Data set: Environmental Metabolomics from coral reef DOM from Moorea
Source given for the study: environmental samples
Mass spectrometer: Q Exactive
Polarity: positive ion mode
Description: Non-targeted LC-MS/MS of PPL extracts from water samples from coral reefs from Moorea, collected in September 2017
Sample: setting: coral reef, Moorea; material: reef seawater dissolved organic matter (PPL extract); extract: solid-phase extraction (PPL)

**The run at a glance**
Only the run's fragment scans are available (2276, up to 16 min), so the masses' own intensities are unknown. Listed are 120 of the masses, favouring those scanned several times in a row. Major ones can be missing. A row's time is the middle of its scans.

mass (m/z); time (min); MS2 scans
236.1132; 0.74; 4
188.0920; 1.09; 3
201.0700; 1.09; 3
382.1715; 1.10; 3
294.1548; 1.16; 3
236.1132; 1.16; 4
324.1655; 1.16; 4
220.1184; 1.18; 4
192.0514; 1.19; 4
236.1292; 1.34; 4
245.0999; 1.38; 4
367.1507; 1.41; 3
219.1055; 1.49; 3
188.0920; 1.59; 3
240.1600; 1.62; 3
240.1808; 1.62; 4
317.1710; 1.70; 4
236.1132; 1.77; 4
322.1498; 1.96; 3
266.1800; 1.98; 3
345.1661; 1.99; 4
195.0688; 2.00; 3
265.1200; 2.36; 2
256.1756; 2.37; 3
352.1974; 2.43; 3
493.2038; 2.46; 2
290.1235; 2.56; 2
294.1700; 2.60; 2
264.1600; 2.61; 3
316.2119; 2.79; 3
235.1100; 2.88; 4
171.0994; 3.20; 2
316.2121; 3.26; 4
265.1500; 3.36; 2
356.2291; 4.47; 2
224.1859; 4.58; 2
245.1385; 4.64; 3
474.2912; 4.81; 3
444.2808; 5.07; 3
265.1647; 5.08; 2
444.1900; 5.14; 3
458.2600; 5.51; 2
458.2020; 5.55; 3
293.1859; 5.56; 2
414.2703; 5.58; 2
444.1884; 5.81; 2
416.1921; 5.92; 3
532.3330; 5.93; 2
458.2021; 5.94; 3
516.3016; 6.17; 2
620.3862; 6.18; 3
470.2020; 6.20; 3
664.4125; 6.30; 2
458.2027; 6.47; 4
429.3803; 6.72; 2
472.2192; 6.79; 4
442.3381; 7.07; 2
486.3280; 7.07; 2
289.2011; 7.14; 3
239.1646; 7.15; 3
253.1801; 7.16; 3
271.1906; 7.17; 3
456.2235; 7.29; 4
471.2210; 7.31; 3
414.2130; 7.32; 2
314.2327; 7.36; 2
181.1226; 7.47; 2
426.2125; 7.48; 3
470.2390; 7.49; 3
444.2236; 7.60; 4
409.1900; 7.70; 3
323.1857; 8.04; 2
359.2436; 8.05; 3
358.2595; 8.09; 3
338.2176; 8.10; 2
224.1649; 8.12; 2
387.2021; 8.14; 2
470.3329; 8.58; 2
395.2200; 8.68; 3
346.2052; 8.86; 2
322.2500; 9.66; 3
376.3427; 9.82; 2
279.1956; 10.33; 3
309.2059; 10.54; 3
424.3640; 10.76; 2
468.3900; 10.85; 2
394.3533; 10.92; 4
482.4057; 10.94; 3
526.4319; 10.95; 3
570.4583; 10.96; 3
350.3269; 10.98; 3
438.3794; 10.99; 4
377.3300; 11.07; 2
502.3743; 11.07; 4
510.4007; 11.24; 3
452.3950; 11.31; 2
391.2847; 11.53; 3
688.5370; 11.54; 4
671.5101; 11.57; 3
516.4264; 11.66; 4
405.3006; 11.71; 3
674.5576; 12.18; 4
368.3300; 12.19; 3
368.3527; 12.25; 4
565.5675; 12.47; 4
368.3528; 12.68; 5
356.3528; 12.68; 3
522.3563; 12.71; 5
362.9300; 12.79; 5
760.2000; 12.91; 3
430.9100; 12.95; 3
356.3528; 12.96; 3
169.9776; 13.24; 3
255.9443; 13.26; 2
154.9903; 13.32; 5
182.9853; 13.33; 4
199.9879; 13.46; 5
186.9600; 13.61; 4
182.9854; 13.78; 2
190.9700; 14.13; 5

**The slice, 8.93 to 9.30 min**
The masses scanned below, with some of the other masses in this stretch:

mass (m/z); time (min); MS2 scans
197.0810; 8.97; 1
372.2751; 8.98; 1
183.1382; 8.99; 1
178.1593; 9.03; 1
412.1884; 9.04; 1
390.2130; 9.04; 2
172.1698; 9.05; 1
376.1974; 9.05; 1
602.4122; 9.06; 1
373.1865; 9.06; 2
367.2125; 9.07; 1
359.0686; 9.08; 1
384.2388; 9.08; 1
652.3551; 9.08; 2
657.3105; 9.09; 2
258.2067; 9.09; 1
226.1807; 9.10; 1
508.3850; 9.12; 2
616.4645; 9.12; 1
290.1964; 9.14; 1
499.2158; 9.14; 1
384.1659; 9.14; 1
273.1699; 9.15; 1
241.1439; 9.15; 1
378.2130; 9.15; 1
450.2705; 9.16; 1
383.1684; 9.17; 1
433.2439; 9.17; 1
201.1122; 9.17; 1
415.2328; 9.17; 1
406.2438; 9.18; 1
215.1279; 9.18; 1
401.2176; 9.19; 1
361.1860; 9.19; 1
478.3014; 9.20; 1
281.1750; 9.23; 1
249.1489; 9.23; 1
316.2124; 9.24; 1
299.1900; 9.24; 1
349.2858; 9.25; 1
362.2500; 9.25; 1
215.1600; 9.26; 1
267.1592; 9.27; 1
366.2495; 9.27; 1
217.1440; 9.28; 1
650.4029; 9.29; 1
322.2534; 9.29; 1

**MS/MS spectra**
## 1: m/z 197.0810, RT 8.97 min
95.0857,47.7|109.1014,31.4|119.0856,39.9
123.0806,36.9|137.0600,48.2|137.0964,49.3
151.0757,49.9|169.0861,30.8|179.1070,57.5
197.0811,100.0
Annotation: Likely formula C10H12O4 ([M+H]+, ion C10H13O4+). (p = 0.71).
Peaks: 95.0857 C7H11+ | 109.1014 C8H13+ (C2O4 lost) | 119.0856 C9H11+ (CH2O4 lost) | 123.0806 C8H11O+ (C2H2O3 lost) | 137.0600 C8H9O2+ (C2H4O2 lost) | 151.0757 C9H11O2+ (CH2O2 lost) | 169.0861 C9H13O3+ (CO lost) | 197.0811 C10H13O4+ (precursor)

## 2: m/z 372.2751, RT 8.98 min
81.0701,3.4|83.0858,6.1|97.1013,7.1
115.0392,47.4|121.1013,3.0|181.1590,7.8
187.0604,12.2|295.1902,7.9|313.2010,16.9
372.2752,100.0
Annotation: Best ion formula, uncertain: C20H38NO5+. (p = 0.81).
Peaks: 81.0701 C6H9+ | 83.0858 C6H11+ | 97.1013 C7H13+ | 115.0392 C5H7O3+ | 121.1013 C9H13+ | 181.1590 C12H21O+ | 187.0604 C8H11O5+ | 295.1902 C17H27O4+ | 313.2010 C17H29O5+ (C3H9N lost) | 372.2752 C20H38NO5+ (precursor)

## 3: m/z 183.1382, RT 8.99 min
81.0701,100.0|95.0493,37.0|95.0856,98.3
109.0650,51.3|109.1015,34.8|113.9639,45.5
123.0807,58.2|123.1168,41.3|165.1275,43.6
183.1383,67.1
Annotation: Composition C11H19O2+; not identified further. (p = 1.00).
Peaks: 81.0701 C6H9+ | 95.0493 C6H7O+ (C5H12O lost) | 95.0856 C7H11+ (C4H8O2 lost) | 109.0650 C7H9O+ (C4H10O lost) | 109.1015 C8H13+ (C3H6O2 lost) | 123.0807 C8H11O+ (C3H8O lost) | 123.1168 C9H15+ (C2H4O2 lost) | 165.1275 C11H17O+ (H2O lost) | 183.1383 C11H19O2+ (precursor)

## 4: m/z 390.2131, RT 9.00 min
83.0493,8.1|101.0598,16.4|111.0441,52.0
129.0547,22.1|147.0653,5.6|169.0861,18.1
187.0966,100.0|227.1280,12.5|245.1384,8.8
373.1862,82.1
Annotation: Composition C18H32NO8+; not identified further. (p = 1.00). Likely class: Carboxylic acids and derivatives.
Peaks: 83.0493 C5H7O+ | 101.0598 C5H9O2+ | 111.0441 C6H7O2+ | 129.0547 C6H9O3+ | 147.0653 C6H11O4+ | 169.0861 C9H13O3+ | 187.0966 C9H15O4+ | 227.1280 C12H19O4+ | 245.1384 C12H21O5+ | 373.1862 C18H29O8+ (NH3 lost)

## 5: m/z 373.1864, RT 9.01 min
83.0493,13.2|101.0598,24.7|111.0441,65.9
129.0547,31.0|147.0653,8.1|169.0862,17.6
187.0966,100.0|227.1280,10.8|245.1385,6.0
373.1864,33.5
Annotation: Composition C18H29O8+; not identified further. (p = 0.96).
Peaks: 83.0493 C5H7O+ | 101.0598 C5H9O2+ | 111.0441 C6H7O2+ | 129.0547 C6H9O3+ | 147.0653 C6H11O4+ | 169.0862 C9H13O3+ | 187.0966 C9H15O4+ | 227.1280 C12H19O4+ | 245.1385 C12H21O5+ | 373.1864 C18H29O8+ (precursor)

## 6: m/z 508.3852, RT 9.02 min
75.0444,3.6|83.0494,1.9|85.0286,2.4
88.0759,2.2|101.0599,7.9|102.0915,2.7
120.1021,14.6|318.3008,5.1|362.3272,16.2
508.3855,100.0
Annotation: Precursor loses C6H10O4 to 362.3272. Formula candidates: C26H54NO8+ 0.83. Assuming C26H54NO8+: peaks explained: 362.3272 C20H44NO4+, 318.3008 C18H40NO3+, 101.0599 C5H9O2+, 85.0286 C4H5O2+, 83.0494 C5H7O+, 75.0444 C3H7O2+. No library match.

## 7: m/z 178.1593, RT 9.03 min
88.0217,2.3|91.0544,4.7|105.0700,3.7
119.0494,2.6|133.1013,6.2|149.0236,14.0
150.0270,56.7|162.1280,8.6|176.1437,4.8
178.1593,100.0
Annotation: Composition C12H20N+; not identified further.

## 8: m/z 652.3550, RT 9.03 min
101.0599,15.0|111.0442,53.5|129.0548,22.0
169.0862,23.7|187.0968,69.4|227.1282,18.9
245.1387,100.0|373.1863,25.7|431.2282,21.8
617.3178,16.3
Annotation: Likely formula C30H50O14 ([M+NH4]+, ion C30H54NO14+). (p = 0.92).
Peaks: 101.0599 C5H9O2+ | 111.0442 C6H7O2+ | 129.0548 C6H9O3+ | 169.0862 C9H13O3+ | 187.0968 C9H15O4+ | 227.1282 C12H19O4+ | 245.1387 C12H21O5+ | 373.1863 C18H29O8+ | 431.2282 C21H35O9+ | 617.3178 C30H49O13+ (H2O + NH3 lost)

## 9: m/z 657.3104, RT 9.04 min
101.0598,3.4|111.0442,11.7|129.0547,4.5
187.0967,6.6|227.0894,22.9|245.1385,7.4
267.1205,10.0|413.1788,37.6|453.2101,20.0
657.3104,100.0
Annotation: Comes out with scan 8, and together they fit one molecule, C30H50O14, as [M+NH4]+ there and [M+Na]+ here. That would make the ion C30H50NaO14+.
Peaks: 101.0598 C5H9O2+ | 111.0442 C6H7O2+ | 129.0547 C6H9O3+ | 187.0967 C9H15O4+ | 227.0894 C9H16NaO5+ | 245.1385 C12H21O5+ | 267.1205 C12H20NaO5+ | 413.1788 C18H30NaO9+ | 453.2101 C21H34NaO9+ | 657.3104 C30H50NaO14+ (precursor)

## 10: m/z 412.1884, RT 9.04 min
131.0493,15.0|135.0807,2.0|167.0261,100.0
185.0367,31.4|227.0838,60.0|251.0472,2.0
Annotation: Likely formula C21H27ClO5 ([M+NH4]+, ion C21H31ClNO5+). (p = 0.98).
Chance of each structure for C21H27ClO5 [M+NH4]+: CC(C)(c1ccc(OCC(O)CO)cc1)c1ccc(OCC(O)CCl)cc1, p=0.21 | none of these, p=0.79
Peaks: 131.0493 C9H7O+ | 167.0261 C9H8ClO+ | 185.0367 C9H10ClO2+ | 227.0838 C12H16ClO2+

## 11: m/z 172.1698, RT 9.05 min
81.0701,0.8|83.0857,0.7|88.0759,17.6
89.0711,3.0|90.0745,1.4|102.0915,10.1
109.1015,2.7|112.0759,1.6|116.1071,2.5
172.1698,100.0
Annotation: Likely formula C10H21NO ([M+H]+, ion C10H22NO+). (p = 0.97).
Chance of each structure for C10H21NO [M+H]+: Decanamide, CCCCCCCCCC(N)=O, p=0.20 | none of these, p=0.80
Peaks: 81.0701 C6H9+ | 88.0759 C4H10NO+ (C6H12 lost) | 102.0915 C5H12NO+ (C5H10 lost) | 109.1015 C8H13+ | 116.1071 C6H14NO+ (C4H8 lost) | 172.1698 C10H22NO+ (precursor)

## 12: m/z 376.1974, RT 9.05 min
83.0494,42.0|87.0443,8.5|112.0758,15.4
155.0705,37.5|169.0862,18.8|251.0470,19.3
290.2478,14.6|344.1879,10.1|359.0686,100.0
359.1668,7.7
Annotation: Composition C17H30NO8+; not identified further. A better scan would help confirm this. Some main peaks are unassigned, so the spectrum may be mixed.

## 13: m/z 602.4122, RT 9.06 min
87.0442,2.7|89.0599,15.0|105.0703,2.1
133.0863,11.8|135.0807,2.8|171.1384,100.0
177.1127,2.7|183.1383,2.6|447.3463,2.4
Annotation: Tentatively CCCCCCCC(=O)OCCOCCOCCOCCOCCOCCOCCOCCOCCOCCO (C28H56O12, [M+NH4]+). (p = 0.56).
Chance of each structure for C28H56O12 [M+NH4]+: CCCCCCCC(=O)OCCOCCOCCOCCOCCOCCOCCOCCOCCOCCO, p=0.56 | CCCCC(CC)C(=O)OCCOCCOCCOCCOCCOCCOCCOCCOCCOCCO, p=0.19 | none of these, p=0.25
Peaks: 89.0599 C4H9O2+ | 133.0863 C6H13O3+ | 171.1384 C10H19O2+

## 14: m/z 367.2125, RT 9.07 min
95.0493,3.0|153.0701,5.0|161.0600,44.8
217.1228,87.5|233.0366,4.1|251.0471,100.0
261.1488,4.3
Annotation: Likely formula C20H30O6 ([M+H]+, ion C20H31O6+). (p = 0.75).
Peaks: 153.0701 C12H9+ | 161.0600 C10H9O2+ | 217.1228 C14H17O2+ | 261.1488 C16H21O3+

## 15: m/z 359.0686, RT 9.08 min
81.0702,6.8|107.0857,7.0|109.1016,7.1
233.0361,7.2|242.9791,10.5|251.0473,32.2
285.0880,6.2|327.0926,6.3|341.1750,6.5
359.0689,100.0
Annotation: By mass alone: 109.1016 C8H13+, 107.0857 C8H11+, 81.0702 C6H9+. No confident formula. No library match.

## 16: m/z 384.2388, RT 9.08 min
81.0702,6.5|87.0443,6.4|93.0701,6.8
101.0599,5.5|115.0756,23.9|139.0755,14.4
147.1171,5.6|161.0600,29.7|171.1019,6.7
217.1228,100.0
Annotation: Appears at about the same time as scan 14, and the two masses fit one molecule, C20H30O6, as [M+H]+ there and [M+NH4]+ here. That would make the ion C20H34NO6+.

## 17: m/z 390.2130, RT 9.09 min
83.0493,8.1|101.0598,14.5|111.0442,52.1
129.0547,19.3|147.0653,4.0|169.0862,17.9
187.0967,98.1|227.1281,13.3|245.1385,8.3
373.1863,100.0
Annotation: Composition C18H32NO8+; not identified further. (p = 1.00). Likely class: Carboxylic acids and derivatives.
Peaks: 83.0493 C5H7O+ | 101.0598 C5H9O2+ | 111.0442 C6H7O2+ | 129.0547 C6H9O3+ | 169.0862 C9H13O3+ | 187.0967 C9H15O4+ | 227.1281 C12H19O4+ | 245.1385 C12H21O5+ | 373.1863 C18H29O8+ (NH3 lost)

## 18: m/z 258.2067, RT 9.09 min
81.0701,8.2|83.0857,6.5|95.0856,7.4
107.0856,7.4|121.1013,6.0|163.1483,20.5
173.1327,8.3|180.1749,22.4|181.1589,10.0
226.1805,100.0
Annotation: Composition C14H28NO3+; not identified further. (p = 1.00). Likely class: Fatty Acyls.
Peaks: 81.0701 C6H9+ | 83.0857 C6H11+ | 95.0856 C7H11+ | 107.0856 C8H11+ | 121.1013 C9H13+ | 163.1483 C12H19+ | 173.1327 C13H17+ | 180.1749 C12H22N+ (C2H6O3 lost) | 181.1589 C12H21O+ (C2H7NO2 lost) | 226.1805 C13H24NO2+ (CH4O lost)

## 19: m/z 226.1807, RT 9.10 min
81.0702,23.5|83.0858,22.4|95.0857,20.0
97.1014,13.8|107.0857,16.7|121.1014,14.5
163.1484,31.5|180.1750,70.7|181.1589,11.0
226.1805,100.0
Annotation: Level 3: related to the [M+H-H2O]+ ion of Brassylic acid, O=C(O)CCCCCCCCCCCC(=O)O, with +HN -O (-0.9840 Da). 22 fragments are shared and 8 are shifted. Ion formula C13H24NO2+. Likely change: O replaced by NH (such as acid to amide). Treat the relationship as a lead only.
Peaks: 81.0702 C6H9+ | 83.0858 C6H11+ | 95.0857 C7H11+ | 97.1014 C7H13+ | 107.0857 C8H11+ | 121.1014 C9H13+ | 163.1484 C12H19+ (CH5NO2 lost) | 180.1750 C12H22N+ (CH2O2 lost) | 181.1589 C12H21O+ (CH3NO lost) | 226.1805 C13H24NO2+ (precursor)

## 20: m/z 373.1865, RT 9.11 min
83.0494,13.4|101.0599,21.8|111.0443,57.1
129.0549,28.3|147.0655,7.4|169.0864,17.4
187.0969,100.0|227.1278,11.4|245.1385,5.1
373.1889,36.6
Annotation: Composition C18H29O8+; not identified further. (p = 0.96).
Peaks: 83.0494 C5H7O+ | 101.0599 C5H9O2+ | 111.0443 C6H7O2+ | 129.0549 C6H9O3+ | 147.0655 C6H11O4+ | 169.0864 C9H13O3+ | 187.0969 C9H15O4+ | 227.1278 C12H19O4+ | 245.1385 C12H21O5+ | 373.1889 C18H29O8+ (precursor)

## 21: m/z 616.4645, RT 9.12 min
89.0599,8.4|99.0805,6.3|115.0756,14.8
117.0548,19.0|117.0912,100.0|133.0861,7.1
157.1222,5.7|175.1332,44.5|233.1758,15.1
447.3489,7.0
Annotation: PPG (10), CC(O)COC(C)COC(C)COC(C)COC(C)COC(C)COC(C)COC(C)COC(C)COC(C)CO or a close isomer (C30H62O11, [M+NH4]+). (p = 0.91).
Chance of each structure for C30H62O11 [M+NH4]+: PPG (10), CC(O)COC(C)COC(C)COC(C)COC(C)COC(C)COC(C)COC(C)COC(C)COC(C)CO, p=0.46 | CC(O)COC(C)COC(C)COC(C)COC(C)COCC(C)OCC(C)OCC(C)OCC(C)OCC(C)O, p=0.10 | none of these, p=0.44
Peaks: 89.0599 C4H9O2+ | 99.0805 C6H11O+ | 115.0756 C6H11O2+ | 117.0548 C5H9O3+ | 117.0912 C6H13O2+ | 133.0861 C6H13O3+ | 157.1222 C9H17O2+ | 175.1332 C9H19O3+ | 233.1758 C12H25O4+

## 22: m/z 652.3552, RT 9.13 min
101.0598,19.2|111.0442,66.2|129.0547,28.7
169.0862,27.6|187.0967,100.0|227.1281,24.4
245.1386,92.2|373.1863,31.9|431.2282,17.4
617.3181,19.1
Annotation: Likely formula C30H50O14 ([M+NH4]+, ion C30H54NO14+). (p = 0.92).
Peaks: 101.0598 C5H9O2+ | 111.0442 C6H7O2+ | 129.0547 C6H9O3+ | 169.0862 C9H13O3+ | 187.0967 C9H15O4+ | 227.1281 C12H19O4+ | 245.1386 C12H21O5+ | 373.1863 C18H29O8+ | 431.2282 C21H35O9+ | 617.3181 C30H49O13+ (H2O + NH3 lost)

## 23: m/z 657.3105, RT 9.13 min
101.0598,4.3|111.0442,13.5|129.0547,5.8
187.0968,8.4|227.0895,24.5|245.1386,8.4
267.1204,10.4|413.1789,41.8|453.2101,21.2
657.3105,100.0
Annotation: Comes out with scan 8, and the two masses fit one molecule, C30H50O14, as [M+NH4]+ there and [M+Na]+ here. That would make the ion C30H50NaO14+.
Peaks: 101.0598 C5H9O2+ | 111.0442 C6H7O2+ | 129.0547 C6H9O3+ | 187.0968 C9H15O4+ | 227.0895 C9H16NaO5+ | 245.1386 C12H21O5+ | 267.1204 C12H20NaO5+ | 413.1789 C18H30NaO9+ | 453.2101 C21H34NaO9+ | 657.3105 C30H50NaO14+ (precursor)

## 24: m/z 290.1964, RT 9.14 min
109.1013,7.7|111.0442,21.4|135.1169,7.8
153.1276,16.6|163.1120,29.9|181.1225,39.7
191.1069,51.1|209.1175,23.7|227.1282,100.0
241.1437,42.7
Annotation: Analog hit: 4-Oxododecanedioic acid | O=C(O)CCCCCCCC(=O)CCC(=O)O | [M+NH4]+ | delta +28.0313 | +C2H4. (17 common, 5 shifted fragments) So [M+NH4]+ of C14H24O5. The scaffold is a hypothesis.
Peaks: 109.1013 C8H13+ | 111.0442 C6H7O2+ | 135.1169 C10H15+ | 153.1276 C10H17O+ | 163.1120 C11H15O+ | 181.1225 C11H17O2+ | 191.1069 C12H15O2+ | 209.1175 C12H17O3+ | 227.1282 C12H19O4+

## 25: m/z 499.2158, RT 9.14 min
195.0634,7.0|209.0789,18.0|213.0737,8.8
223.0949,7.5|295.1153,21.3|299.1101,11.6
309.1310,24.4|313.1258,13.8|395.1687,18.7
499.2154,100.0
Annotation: Likely formula C22H36O11 ([M+Na]+, ion C22H36NaO11+). (p = 0.97).
Peaks: 195.0634 C8H12NaO4+ | 209.0789 C9H14NaO4+ | 213.0737 C8H14NaO5+ | 223.0949 C10H16NaO4+ | 295.1153 C13H20NaO6+ | 299.1101 C12H20NaO7+ | 309.1310 C14H22NaO6+ | 313.1258 C13H22NaO7+ | 395.1687 C18H28NaO8+ | 499.2154 C22H36NaO11+ (precursor)

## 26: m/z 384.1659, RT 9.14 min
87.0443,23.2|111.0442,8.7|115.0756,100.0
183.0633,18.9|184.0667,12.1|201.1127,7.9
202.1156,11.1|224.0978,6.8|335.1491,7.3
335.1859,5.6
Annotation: By mass alone: 115.0756 C6H11O2+, 111.0442 C6H7O2+, 87.0443 C4H7O2+. No confident formula. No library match.

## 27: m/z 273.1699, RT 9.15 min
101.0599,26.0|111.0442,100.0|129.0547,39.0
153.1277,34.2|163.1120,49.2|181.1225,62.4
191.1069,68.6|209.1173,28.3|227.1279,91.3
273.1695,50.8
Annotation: Comes out with scan 24, and together they fit one molecule, C14H24O5, as [M+NH4]+ there and [M+H]+ here. That would make the ion C14H25O5+.
Peaks: 101.0599 C5H9O2+ | 111.0442 C6H7O2+ | 129.0547 C6H9O3+ | 153.1277 C10H17O+ | 163.1120 C11H15O+ | 181.1225 C11H17O2+ (C3H8O3 lost) | 191.1069 C12H15O2+ | 209.1173 C12H17O3+ | 227.1279 C12H19O4+ (C2H6O lost) | 273.1695 C14H25O5+ (precursor)

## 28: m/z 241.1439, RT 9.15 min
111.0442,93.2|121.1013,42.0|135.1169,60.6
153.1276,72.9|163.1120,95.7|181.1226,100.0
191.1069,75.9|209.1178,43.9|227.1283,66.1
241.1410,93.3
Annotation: Likely formula C13H20O4 ([M+H]+, ion C13H21O4+). (p = 0.70).
Chance of each structure for C13H20O4 [M+H]+: methyl 7-(3-hydroxy-5-oxocyclopenten-1-yl)heptanoate, COC(=O)CCCCCCC1=CC(O)CC1=O, p=0.09 | methyl 7-(2,5-dioxocyclopentyl)heptanoate, COC(=O)CCCCCCC1C(=O)CCC1=O, p=0.09 | methyl 7-(2-methyl-5-oxo-2H-furan-4-yl)heptanoate, COC(=O)CCCCCCC1=CC(C)OC1=O, p=0.04 | methyl 7-(4-hydroxy-5-oxocyclopenten-1-yl)heptanoate, COC(=O)CCCCCCC1=CCC(O)C1=O, p=0.04 | none of these, p=0.74
Peaks: 111.0442 C6H7O2+ | 121.1013 C9H13+ | 135.1169 C10H15+ | 153.1276 C10H17O+ (C3H4O3 lost) | 163.1120 C11H15O+ (C2H6O3 lost) | 181.1226 C11H17O2+ (C2H4O2 lost) | 191.1069 C12H15O2+ | 209.1178 C12H17O3+ (CH4O lost) | 227.1283 C12H19O4+ (CH2 lost) | 241.1410 C13H21O4+ (precursor)

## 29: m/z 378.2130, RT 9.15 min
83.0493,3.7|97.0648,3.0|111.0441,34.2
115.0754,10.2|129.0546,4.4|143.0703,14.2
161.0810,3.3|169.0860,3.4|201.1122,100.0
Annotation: Likely formula C17H28O8 ([M+NH4]+, ion C17H32NO8+). (p = 1.00).
Peaks: 111.0441 C6H7O2+ | 115.0754 C6H11O2+ | 129.0546 C6H9O3+ | 143.0703 C7H11O3+ | 201.1122 C10H17O4+

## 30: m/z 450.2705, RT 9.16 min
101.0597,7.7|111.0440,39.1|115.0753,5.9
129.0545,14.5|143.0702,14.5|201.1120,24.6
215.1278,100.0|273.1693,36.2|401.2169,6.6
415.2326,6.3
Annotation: Likely formula C21H36O9 ([M+NH4]+, ion C21H40NO9+). (p = 0.99).
Peaks: 101.0597 C5H9O2+ | 111.0440 C6H7O2+ | 115.0753 C6H11O2+ | 129.0545 C6H9O3+ | 143.0702 C7H11O3+ | 201.1120 C10H17O4+ | 215.1278 C11H19O4+ | 273.1693 C14H25O5+ | 401.2169 C20H33O8+ | 415.2326 C21H35O8+ (H2O + NH3 lost)

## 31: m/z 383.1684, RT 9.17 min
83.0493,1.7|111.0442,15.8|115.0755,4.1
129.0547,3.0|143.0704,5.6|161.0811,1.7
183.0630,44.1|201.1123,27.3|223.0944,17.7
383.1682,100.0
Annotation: Appears at about the same time as scan 29, and the two masses fit one molecule, C17H28O8, as [M+NH4]+ there and [M+Na]+ here. That would make the ion C17H28NaO8+.
Peaks: 111.0442 C6H7O2+ | 115.0755 C6H11O2+ | 129.0547 C6H9O3+ | 143.0704 C7H11O3+ | 183.0630 C7H12NaO4+ | 201.1123 C10H17O4+ | 223.0944 C10H16NaO4+ | 383.1682 C17H28NaO8+ (precursor)

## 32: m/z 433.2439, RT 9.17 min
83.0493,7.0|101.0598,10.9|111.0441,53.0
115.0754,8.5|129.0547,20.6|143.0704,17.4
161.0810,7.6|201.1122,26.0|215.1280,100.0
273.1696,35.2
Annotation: Appears at about the same time as scan 30, and together they fit one molecule, C21H36O9, as [M+NH4]+ there and [M+H]+ here. So this ion is probably C21H37O9+.
Peaks: 83.0493 C5H7O+ | 101.0598 C5H9O2+ | 111.0441 C6H7O2+ | 115.0754 C6H11O2+ | 129.0547 C6H9O3+ | 143.0704 C7H11O3+ | 161.0810 C7H13O4+ | 201.1122 C10H17O4+ | 215.1280 C11H19O4+ | 273.1696 C14H25O5+

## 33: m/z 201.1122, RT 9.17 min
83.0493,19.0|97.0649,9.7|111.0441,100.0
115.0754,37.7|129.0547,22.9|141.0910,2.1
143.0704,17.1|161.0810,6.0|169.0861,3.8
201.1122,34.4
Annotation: Composition C10H17O4+; not identified further. (p = 1.00).
Peaks: 83.0493 C5H7O+ | 97.0649 C6H9O+ | 111.0441 C6H7O2+ (C4H10O2 lost) | 115.0754 C6H11O2+ (C4H6O2 lost) | 129.0547 C6H9O3+ (C4H8O lost) | 143.0704 C7H11O3+ (C3H6O lost) | 161.0810 C7H13O4+ (C3H4 lost) | 201.1122 C10H17O4+ (precursor)

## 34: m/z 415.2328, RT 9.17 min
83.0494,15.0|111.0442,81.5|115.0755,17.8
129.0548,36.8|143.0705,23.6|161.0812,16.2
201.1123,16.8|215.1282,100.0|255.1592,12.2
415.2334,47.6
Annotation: Appears at about the same time as scan 30, and the two masses fit one molecule, C21H36O9, as [M+NH4]+ there and [M+H-H2O]+ here. That would make the ion C21H35O8+.
Peaks: 83.0494 C5H7O+ | 111.0442 C6H7O2+ | 115.0755 C6H11O2+ | 129.0548 C6H9O3+ | 143.0705 C7H11O3+ | 161.0812 C7H13O4+ | 201.1123 C10H17O4+ | 215.1282 C11H19O4+ | 255.1592 C14H23O4+ | 415.2334 C21H35O8+ (precursor)

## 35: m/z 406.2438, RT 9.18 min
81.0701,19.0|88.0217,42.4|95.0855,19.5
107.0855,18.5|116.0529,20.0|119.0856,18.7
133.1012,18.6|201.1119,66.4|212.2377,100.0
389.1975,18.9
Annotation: Composition C19H36NO8+; not identified further. A better scan would help confirm this. (p = 0.97).
Peaks: 81.0701 C6H9+ | 95.0855 C7H11+ | 107.0855 C8H11+ | 119.0856 C9H11+ | 133.1012 C10H13+ | 201.1119 C10H17O4+ | 212.2377 C14H30N+

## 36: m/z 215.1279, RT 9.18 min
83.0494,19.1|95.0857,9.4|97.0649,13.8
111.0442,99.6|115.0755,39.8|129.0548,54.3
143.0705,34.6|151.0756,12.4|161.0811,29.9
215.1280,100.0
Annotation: Composition C11H19O4+; not identified further. (p = 1.00).
Peaks: 83.0494 C5H7O+ | 95.0857 C7H11+ | 97.0649 C6H9O+ | 111.0442 C6H7O2+ | 115.0755 C6H11O2+ | 129.0548 C6H9O3+ (C5H10O lost) | 143.0705 C7H11O3+ (C4H8O lost) | 151.0756 C9H11O2+ | 161.0811 C7H13O4+ (C4H6 lost) | 215.1280 C11H19O4+ (precursor)

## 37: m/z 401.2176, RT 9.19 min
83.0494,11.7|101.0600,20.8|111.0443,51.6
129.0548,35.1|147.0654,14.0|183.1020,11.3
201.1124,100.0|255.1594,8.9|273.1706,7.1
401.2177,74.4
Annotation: Composition C20H33O8+; not identified further. (p = 0.99).
Peaks: 83.0494 C5H7O+ | 101.0600 C5H9O2+ | 111.0443 C6H7O2+ | 129.0548 C6H9O3+ | 147.0654 C6H11O4+ | 183.1020 C10H15O3+ | 201.1124 C10H17O4+ | 255.1594 C14H23O4+ | 273.1706 C14H25O5+ | 401.2177 C20H33O8+ (precursor)

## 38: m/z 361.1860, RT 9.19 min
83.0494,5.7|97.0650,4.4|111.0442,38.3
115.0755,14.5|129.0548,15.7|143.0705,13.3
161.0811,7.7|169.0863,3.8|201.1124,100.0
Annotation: Elutes with scan 29, and together they fit one molecule, C17H28O8, as [M+NH4]+ there and [M+H]+ here. That would make the ion C17H29O8+.
Peaks: 83.0494 C5H7O+ | 97.0650 C6H9O+ | 111.0442 C6H7O2+ | 115.0755 C6H11O2+ | 129.0548 C6H9O3+ | 143.0705 C7H11O3+ | 161.0811 C7H13O4+ | 201.1124 C10H17O4+

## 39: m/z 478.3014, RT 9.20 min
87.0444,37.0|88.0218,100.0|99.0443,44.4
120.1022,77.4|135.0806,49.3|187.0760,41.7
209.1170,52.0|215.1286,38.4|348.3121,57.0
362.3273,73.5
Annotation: Best ion formula, uncertain: C23H44NO9+. (p = 0.72).
Peaks: 87.0444 C4H7O2+ | 99.0443 C5H7O2+ | 135.0806 C9H11O+ | 187.0760 C12H11O2+ | 209.1170 C12H17O3+ | 215.1286 C11H19O4+ | 348.3121 C19H42NO4+ | 362.3273 C20H44NO4+

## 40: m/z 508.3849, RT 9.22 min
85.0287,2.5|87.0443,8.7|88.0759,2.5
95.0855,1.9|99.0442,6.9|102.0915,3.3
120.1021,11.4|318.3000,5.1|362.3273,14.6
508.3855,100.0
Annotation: Precursor loses C6H10O4 to 362.3273. Formula candidates: C26H54NO8+ 0.79. Assuming C26H54NO8+: peaks explained: 362.3273 C20H44NO4+, 318.3000 C18H40NO3+, 99.0442 C5H7O2+, 95.0855 C7H11+, 87.0443 C4H7O2+, 85.0287 C4H5O2+. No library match.

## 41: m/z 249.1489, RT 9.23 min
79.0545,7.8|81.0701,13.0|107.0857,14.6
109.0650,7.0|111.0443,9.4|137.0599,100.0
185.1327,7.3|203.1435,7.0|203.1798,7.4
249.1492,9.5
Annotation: Composition C15H21O3+; not identified further. (p = 1.00).
Peaks: 79.0545 C6H7+ | 81.0701 C6H9+ | 107.0857 C8H11+ | 109.0650 C7H9O+ | 111.0443 C6H7O2+ | 137.0599 C8H9O2+ | 185.1327 C14H17+ (CH2O2 + H2O lost) | 203.1435 C14H19O+ (CH2O2 lost) | 249.1492 C15H21O3+ (precursor)

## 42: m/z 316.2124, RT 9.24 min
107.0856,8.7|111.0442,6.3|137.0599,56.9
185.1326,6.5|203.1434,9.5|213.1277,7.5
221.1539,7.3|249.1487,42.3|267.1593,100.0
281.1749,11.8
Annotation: Likely formula C16H26O5 ([M+NH4]+, ion C16H30NO5+). (p = 0.99).
Chance of each structure for C16H26O5 [M+NH4]+: 9-(2-methoxy-3,4-dimethyl-5-oxofuran-2-yl)nonanoic acid, COC1(CCCCCCCCC(=O)O)OC(=O)C(C)=C1C (in silico), p=0.10 | none of these, p=0.90
Peaks: 107.0856 C8H11+ | 111.0442 C6H7O2+ | 137.0599 C8H9O2+ | 185.1326 C14H17+ | 203.1434 C14H19O+ | 213.1277 C15H17O+ | 221.1539 C14H21O2+ | 249.1487 C15H21O3+ | 267.1593 C15H23O4+ | 281.1749 C16H25O4+ (H2O + NH3 lost)

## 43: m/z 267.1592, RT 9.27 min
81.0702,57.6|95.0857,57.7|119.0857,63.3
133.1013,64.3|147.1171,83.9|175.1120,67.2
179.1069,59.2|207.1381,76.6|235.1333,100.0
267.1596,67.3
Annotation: Composition C15H23O4+; not identified further. (p = 1.00).
Peaks: 81.0702 C6H9+ | 95.0857 C7H11+ | 119.0857 C9H11+ | 133.1013 C10H13+ | 147.1171 C11H15+ | 175.1120 C12H15O+ (C3H8O3 lost) | 179.1069 C11H15O2+ (C4H8O2 lost) | 207.1381 C13H19O2+ (C2H4O2 lost) | 235.1333 C14H19O3+ (CH4O lost) | 267.1596 C15H23O4+ (precursor)

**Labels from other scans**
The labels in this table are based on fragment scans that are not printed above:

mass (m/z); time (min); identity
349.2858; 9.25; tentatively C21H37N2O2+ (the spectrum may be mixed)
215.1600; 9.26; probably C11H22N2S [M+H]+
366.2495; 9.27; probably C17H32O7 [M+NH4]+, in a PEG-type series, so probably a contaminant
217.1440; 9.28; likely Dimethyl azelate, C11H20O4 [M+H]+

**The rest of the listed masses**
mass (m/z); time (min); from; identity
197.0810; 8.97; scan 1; probably C10H12O4 [M+H]+
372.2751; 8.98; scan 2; tentatively C20H38NO5+
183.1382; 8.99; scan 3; C11H19O2+
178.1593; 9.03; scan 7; probably C12H20N+
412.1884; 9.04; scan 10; probably C21H27ClO5 [M+NH4]+
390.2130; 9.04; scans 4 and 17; C18H32NO8+
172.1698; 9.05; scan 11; probably C10H21NO [M+H]+
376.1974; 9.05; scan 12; probably C17H30NO8+ (the spectrum may be mixed)
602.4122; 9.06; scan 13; tentatively CCCCCCCC(=O)OCCOCCOCCOCCOCCOCCOCCOCCOCCOCCO, C28H56O12 [M+NH4]+, usually a lab contaminant
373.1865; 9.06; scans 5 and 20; C18H29O8+
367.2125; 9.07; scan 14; probably C20H30O6 [M+H]+
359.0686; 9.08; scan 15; unknown
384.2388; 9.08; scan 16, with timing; probably [M+NH4]+ of the molecule that gives 367.2125 (C20H30O6)
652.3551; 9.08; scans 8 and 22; probably C30H50O14 [M+NH4]+
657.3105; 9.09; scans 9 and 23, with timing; probably [M+Na]+ of the molecule that gives 652.3551 (C30H50O14)
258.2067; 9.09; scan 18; C14H28NO3+
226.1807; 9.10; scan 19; C13H24NO2+
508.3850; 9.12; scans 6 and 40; unknown
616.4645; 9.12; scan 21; PPG (10) or an isomer, C30H62O11 [M+NH4]+, usually a lab contaminant
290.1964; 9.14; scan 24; probably C14H24O5 [M+NH4]+
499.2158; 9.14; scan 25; probably C22H36O11 [M+Na]+
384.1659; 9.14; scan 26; unknown
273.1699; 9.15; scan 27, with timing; probably [M+H]+ of the molecule that gives 290.1964 (C14H24O5)
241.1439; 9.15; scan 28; probably C13H20O4 [M+H]+
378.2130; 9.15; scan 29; probably C17H28O8 [M+NH4]+
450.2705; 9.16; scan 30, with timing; probably [M+NH4]+ of the molecule that gives 433.2439 (C21H36O9)
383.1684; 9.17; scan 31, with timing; probably [M+Na]+ of the molecule that gives 378.2130 (C17H28O8)
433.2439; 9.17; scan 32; probably C21H36O9 [M+H]+
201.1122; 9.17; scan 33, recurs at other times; C10H17O4+ (perhaps background, or a peak's tail)
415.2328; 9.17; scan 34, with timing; probably [M+H-H2O]+ of the molecule that gives 433.2439 (C21H36O9)
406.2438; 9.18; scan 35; probably C19H36NO8+
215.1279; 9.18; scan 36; C11H19O4+
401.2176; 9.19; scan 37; C20H33O8+
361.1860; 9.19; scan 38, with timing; probably [M+H]+ of the molecule that gives 378.2130 (C17H28O8)
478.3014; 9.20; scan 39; tentatively C23H44NO9+
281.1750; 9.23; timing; probably [M+H-H2O]+ of the molecule that gives 316.2124 (C16H26O5)
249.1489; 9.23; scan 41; C15H21O3+
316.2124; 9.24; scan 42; probably C16H26O5 [M+NH4]+
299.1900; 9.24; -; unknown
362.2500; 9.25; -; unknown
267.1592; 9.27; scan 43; C15H23O4+
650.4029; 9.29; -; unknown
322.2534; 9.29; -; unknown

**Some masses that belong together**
- At 9.07 min, 2 masses probably come from one molecule, C20H30O6: 367.2125 [M+H]+ and 384.2388 [M+NH4]+.
- At 9.08 min, 2 masses probably come from one molecule, C30H50O14: 652.3551 [M+NH4]+ and 657.3105 [M+Na]+.
- At 9.14 min, 2 masses probably come from one molecule, C14H24O5: 290.1964 [M+NH4]+ and 273.1699 [M+H]+.
- At 9.15 min, 3 masses probably come from one molecule, C17H28O8: 378.2130 [M+NH4]+, 361.1860 [M+H]+ and 383.1684 [M+Na]+.
- At 9.17 min, 3 masses probably come from one molecule, C21H36O9: 433.2439 [M+H]+, 450.2705 [M+NH4]+ and 415.2328 [M+H-H2O]+.
- At 9.24 min, 2 masses probably come from one molecule, C16H26O5: 316.2124 [M+NH4]+ and 281.1750 [M+H-H2O]+.